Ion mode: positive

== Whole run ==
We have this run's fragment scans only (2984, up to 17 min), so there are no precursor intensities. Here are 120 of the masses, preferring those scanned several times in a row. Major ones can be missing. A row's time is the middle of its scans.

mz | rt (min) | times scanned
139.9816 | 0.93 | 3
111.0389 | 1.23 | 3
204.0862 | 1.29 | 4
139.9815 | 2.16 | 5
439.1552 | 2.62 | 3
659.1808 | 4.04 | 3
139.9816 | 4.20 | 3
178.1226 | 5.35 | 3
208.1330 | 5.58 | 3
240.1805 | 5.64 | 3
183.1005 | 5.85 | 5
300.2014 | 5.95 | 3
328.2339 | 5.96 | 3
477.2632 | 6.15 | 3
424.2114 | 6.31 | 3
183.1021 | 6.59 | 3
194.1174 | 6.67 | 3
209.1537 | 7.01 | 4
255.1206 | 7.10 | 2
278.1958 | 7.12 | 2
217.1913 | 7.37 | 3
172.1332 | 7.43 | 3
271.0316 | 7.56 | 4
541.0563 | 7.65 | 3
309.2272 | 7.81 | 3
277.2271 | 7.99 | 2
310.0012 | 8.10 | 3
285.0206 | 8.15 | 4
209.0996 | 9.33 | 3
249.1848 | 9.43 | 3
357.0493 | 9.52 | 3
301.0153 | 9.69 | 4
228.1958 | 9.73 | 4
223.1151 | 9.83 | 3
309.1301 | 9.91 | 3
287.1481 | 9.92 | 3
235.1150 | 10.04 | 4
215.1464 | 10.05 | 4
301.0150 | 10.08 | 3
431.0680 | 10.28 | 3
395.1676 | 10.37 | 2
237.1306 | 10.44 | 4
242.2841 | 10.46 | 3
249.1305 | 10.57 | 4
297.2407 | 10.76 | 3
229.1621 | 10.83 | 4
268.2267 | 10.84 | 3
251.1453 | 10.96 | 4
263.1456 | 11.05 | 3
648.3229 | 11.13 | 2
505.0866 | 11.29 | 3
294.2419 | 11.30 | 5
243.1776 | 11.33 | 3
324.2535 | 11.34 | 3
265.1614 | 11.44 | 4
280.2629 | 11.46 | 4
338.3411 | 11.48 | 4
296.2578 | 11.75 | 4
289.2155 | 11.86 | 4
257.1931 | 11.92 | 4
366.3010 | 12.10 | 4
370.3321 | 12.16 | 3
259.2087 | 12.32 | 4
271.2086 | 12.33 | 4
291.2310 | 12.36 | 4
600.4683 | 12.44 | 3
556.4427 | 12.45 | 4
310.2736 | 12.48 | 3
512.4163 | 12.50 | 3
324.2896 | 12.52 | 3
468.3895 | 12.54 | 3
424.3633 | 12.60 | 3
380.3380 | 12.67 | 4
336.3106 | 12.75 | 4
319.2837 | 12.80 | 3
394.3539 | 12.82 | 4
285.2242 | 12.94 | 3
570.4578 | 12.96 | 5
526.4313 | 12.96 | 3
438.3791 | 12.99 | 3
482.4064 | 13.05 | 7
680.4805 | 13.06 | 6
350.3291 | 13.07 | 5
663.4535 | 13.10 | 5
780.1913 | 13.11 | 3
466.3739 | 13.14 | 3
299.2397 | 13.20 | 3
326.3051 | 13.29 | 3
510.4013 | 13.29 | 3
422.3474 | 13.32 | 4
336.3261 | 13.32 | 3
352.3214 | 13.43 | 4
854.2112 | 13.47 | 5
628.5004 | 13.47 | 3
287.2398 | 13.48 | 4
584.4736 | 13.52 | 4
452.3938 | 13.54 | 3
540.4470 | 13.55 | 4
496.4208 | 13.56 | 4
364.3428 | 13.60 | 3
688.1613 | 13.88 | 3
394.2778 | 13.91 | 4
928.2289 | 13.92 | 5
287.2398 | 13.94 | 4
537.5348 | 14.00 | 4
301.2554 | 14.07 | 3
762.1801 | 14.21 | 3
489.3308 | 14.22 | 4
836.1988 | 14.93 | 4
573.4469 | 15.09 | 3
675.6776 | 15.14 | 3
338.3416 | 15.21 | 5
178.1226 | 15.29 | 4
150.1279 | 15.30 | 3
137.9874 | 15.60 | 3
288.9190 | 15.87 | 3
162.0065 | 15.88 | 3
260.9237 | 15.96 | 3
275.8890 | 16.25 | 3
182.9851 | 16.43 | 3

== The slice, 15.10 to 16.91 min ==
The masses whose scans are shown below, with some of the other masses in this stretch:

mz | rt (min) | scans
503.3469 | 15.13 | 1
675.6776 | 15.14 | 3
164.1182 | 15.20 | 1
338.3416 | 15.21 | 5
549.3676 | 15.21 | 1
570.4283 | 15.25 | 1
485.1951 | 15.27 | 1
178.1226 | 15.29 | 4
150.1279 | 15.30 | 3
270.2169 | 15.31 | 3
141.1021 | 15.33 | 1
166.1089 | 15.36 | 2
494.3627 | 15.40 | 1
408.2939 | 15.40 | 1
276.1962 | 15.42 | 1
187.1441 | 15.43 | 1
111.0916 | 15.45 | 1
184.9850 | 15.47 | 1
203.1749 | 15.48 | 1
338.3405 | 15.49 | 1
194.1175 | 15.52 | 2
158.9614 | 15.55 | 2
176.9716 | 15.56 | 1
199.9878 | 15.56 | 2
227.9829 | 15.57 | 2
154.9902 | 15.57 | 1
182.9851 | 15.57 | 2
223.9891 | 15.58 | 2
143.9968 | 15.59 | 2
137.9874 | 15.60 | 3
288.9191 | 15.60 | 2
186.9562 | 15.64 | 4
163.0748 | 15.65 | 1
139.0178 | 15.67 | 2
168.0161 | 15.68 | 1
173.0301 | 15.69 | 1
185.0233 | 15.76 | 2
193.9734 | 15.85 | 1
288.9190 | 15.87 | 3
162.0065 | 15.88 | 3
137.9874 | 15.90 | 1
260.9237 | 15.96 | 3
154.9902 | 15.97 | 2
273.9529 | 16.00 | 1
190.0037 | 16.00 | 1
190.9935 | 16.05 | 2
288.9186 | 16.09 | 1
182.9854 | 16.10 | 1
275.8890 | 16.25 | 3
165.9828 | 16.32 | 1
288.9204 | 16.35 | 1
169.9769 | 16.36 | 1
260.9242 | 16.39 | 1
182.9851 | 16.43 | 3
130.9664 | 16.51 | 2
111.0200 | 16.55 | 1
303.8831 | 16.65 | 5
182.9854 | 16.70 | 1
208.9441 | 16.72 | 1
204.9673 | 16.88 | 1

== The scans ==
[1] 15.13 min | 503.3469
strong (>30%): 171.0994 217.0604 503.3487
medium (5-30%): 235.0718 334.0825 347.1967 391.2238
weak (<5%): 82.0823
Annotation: Formula candidates: C25H53NaO6P+, score 0.22.

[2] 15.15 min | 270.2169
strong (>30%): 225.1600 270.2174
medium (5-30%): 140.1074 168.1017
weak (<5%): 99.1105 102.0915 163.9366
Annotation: Likely formula C14H27N3O2 ([M+H]+, ion C14H28N3O2+).
Peaks: 102.0915 C5H12NO+; 140.1074 C8H14NO+; 168.1017 C9H14NO2+; 225.1600 C12H21N2O2+ (loss of C2H7N); 270.2174 C14H28N3O2+ (precursor)

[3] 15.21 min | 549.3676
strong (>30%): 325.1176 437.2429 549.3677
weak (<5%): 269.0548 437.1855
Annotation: Formula candidates: C34H49N2O4+, score 0.23.

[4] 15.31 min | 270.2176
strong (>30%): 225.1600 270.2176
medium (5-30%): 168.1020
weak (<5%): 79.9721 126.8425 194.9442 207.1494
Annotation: Likely formula C14H27N3O2 ([M+H]+, ion C14H28N3O2+).
Peaks: 168.1020 C9H14NO2+; 207.1494 C12H19N2O+; 225.1600 C12H21N2O2+ (loss of C2H7N); 270.2176 C14H28N3O2+ (precursor)

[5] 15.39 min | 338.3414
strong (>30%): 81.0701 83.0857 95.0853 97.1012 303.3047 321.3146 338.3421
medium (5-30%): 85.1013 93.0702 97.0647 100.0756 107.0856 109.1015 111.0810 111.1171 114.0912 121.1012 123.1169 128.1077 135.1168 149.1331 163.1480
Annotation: Likely formula C22H43NO ([M+H]+, ion C22H44NO+). Class: Fatty Acyls.
Peaks: 81.0701 C6H9+; 83.0857 C6H11+; 85.1013 C6H13+; 93.0702 C7H9+; 95.0853 C7H11+; 97.0647 C6H9O+; 97.1012 C7H13+; 100.0756 C5H10NO+; 107.0856 C8H11+; 109.1015 C8H13+; 111.0810 C7H11O+; 111.1171 C8H15+; 114.0912 C6H12NO+; 121.1012 C9H13+; 123.1169 C9H15+; 128.1077 C7H14NO+; 135.1168 C10H15+; 149.1331 C11H17+; 163.1480 C12H19+; 303.3047 C22H39+ (loss of H2O + NH3); 321.3146 C22H41O+ (loss of NH3); 338.3421 C22H44NO+ (precursor)

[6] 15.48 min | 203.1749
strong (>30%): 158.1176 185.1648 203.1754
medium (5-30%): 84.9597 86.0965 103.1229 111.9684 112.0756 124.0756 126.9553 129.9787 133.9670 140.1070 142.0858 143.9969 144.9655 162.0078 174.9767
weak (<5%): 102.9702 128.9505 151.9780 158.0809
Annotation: Likely formula C10H22N2O2 ([M+H]+, ion C10H23N2O2+).
Peaks: 86.0965 C5H12N+; 103.1229 C5H15N2+; 140.1070 C8H14NO+; 158.1176 C8H16NO2+ (loss of C2H7N); 185.1648 C10H21N2O+ (loss of H2O); 203.1754 C10H23N2O2+ (precursor)

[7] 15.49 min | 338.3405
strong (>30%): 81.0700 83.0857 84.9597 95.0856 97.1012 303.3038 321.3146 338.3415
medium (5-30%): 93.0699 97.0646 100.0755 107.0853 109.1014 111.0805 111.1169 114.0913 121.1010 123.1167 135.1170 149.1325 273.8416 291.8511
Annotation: Likely formula C22H43NO ([M+H]+, ion C22H44NO+). Class: Fatty Acyls.
Peaks: 81.0700 C6H9+; 83.0857 C6H11+; 93.0699 C7H9+; 95.0856 C7H11+; 97.0646 C6H9O+; 97.1012 C7H13+; 100.0755 C5H10NO+; 107.0853 C8H11+; 109.1014 C8H13+; 111.0805 C7H11O+; 111.1169 C8H15+; 114.0913 C6H12NO+; 121.1010 C9H13+; 123.1167 C9H15+; 135.1170 C10H15+; 149.1325 C11H17+; 303.3038 C22H39+ (loss of H2O + NH3); 321.3146 C22H41O+ (loss of NH3); 338.3415 C22H44NO+ (precursor)

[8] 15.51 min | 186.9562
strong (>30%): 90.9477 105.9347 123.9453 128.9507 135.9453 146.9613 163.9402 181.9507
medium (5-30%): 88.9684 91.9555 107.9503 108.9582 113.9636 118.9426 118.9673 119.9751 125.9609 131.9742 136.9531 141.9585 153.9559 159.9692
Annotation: Likely inorganic or metal-containing ion.

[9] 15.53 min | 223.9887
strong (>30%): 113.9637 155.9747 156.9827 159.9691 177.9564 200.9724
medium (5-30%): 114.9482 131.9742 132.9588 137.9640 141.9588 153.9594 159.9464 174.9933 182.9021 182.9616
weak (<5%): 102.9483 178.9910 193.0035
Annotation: Likely inorganic or metal-containing ion.

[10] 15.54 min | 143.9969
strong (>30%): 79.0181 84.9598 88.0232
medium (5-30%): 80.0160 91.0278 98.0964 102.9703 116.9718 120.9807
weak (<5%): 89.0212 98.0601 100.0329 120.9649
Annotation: Reads as calcium adduct ion (CaC3H6NO3+).

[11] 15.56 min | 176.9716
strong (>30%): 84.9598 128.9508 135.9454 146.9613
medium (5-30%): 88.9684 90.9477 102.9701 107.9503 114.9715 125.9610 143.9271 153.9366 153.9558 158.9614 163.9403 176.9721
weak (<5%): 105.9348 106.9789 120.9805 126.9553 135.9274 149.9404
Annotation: Likely inorganic or metal-containing ion.

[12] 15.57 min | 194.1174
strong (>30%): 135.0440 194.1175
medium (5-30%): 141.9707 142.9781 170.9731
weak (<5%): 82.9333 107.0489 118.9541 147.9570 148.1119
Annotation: Best ion formula, uncertain: C11H16NO2+. A better scan would help confirm this.
Peaks: 107.0489 C7H7O+ (loss of C4H9NO); 135.0440 C8H7O2+ (loss of C3H9N); 194.1175 C11H16NO2+ (precursor)

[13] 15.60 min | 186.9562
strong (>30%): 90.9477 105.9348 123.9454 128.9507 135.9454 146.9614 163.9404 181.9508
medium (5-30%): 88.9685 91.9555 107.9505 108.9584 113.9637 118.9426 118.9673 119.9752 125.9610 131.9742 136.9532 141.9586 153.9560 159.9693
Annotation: Likely inorganic or metal-containing ion.

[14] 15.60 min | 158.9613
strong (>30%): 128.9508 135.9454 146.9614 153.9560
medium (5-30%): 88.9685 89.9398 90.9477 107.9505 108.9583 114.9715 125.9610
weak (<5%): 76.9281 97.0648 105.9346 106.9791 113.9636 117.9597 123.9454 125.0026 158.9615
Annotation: Likely salt cluster ion.

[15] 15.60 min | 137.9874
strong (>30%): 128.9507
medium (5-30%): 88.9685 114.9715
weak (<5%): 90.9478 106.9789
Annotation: Likely inorganic or metal-containing ion.

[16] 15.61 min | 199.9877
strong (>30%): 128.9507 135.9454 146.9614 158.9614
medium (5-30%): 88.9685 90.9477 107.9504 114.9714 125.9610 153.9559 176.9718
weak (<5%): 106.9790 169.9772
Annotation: Likely inorganic or metal-containing ion.

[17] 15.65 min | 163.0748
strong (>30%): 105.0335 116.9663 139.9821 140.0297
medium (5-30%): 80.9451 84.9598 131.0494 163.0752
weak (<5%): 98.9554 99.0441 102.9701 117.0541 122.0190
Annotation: The ion is C10H11O2+. Much of the strong signal is not assigned to this ion.

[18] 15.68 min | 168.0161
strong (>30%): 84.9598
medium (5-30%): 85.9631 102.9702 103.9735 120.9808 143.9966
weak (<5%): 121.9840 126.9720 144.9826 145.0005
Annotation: Likely inorganic or metal-containing ion.

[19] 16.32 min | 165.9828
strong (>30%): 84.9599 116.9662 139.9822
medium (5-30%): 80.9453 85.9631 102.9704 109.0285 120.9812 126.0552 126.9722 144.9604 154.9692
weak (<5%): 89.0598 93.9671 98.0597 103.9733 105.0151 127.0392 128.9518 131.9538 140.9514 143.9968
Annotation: Likely inorganic or metal-containing ion.

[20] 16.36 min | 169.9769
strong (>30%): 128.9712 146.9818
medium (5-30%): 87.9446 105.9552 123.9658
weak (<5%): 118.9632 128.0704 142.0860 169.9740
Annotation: Likely inorganic or metal-containing ion.

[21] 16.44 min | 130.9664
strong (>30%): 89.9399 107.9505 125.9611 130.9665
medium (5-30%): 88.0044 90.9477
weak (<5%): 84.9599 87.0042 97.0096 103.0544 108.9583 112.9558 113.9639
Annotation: Likely inorganic or metal-containing ion.

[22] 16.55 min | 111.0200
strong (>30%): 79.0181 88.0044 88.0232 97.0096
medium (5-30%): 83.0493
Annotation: Unknown.

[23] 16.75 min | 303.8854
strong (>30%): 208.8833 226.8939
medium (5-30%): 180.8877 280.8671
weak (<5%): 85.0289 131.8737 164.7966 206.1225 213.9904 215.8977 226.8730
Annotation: Likely inorganic or metal-containing ion.

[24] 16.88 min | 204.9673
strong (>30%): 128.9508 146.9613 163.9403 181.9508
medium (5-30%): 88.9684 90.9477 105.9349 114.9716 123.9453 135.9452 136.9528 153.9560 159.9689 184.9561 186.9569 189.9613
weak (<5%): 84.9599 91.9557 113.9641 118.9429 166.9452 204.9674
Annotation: Likely inorganic or metal-containing ion.

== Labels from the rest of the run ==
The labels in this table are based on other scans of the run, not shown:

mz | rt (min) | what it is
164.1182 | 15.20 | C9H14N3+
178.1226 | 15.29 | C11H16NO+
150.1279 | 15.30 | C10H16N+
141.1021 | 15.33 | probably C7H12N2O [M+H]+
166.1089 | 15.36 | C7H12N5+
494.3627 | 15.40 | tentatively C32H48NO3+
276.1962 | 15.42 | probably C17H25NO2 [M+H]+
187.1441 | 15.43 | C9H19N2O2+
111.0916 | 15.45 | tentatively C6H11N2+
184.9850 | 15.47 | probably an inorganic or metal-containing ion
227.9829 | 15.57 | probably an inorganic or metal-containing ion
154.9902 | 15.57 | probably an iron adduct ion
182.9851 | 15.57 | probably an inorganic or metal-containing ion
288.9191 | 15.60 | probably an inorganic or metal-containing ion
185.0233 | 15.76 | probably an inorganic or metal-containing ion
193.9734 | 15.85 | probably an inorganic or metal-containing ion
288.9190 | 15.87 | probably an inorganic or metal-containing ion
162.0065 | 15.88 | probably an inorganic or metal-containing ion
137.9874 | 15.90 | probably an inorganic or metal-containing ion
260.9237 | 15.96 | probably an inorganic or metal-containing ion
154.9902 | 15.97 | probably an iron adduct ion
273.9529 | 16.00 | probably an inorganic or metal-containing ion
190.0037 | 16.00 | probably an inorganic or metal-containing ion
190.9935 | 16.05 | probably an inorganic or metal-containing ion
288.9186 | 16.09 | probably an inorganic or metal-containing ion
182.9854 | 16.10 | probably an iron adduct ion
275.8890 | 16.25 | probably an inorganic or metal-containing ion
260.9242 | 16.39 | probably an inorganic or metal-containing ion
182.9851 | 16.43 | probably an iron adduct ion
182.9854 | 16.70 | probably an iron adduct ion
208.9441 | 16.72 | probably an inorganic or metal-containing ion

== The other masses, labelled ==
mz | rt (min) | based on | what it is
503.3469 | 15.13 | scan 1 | no label
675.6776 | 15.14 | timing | probably [2M+H]+ of the molecule that gives 338.3416 (C22H43NO)
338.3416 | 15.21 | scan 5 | probably C22H43NO [M+H]+
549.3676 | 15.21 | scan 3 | no label
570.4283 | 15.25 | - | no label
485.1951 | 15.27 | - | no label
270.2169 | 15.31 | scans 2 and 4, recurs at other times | probably C14H27N3O2 [M+H]+ (perhaps background, or a peak's tail)
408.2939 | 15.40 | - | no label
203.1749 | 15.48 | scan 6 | probably C10H22N2O2 [M+H]+
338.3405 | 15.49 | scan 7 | probably C22H43NO [M+H]+
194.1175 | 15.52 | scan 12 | tentatively C11H16NO2+
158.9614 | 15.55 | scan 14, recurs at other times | probably a salt cluster ion (perhaps background, or a peak's tail)
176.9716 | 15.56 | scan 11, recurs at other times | probably an inorganic or metal-containing ion (perhaps background, or a peak's tail)
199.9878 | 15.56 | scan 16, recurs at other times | probably an inorganic or metal-containing ion (perhaps background, or a peak's tail)
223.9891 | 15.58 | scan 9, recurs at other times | probably an inorganic or metal-containing ion (perhaps background, or a peak's tail)
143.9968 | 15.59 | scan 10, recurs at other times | probably a calcium adduct ion (perhaps background, or a peak's tail)
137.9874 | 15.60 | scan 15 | probably an inorganic or metal-containing ion
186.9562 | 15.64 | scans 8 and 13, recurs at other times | probably an inorganic or metal-containing ion (perhaps background, or a peak's tail)
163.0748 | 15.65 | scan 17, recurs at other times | probably C10H11O2+ (the spectrum may be mixed) (perhaps background, or a peak's tail)
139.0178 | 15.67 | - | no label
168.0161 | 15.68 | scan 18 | probably an inorganic or metal-containing ion
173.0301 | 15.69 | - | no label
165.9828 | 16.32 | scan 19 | probably an inorganic or metal-containing ion
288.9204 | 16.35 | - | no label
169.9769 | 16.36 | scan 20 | probably an inorganic or metal-containing ion
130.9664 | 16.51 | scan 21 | probably an inorganic or metal-containing ion
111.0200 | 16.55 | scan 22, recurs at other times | no label (perhaps background, or a peak's tail)
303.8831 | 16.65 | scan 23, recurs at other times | probably an inorganic or metal-containing ion (perhaps background, or a peak's tail)
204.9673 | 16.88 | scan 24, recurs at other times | probably an inorganic or metal-containing ion (perhaps background, or a peak's tail)

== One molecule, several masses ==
- At 15.21 min, 2 masses probably come from one molecule, C22H43NO: 338.3416 [M+H]+ and 675.6776 [2M+H]+.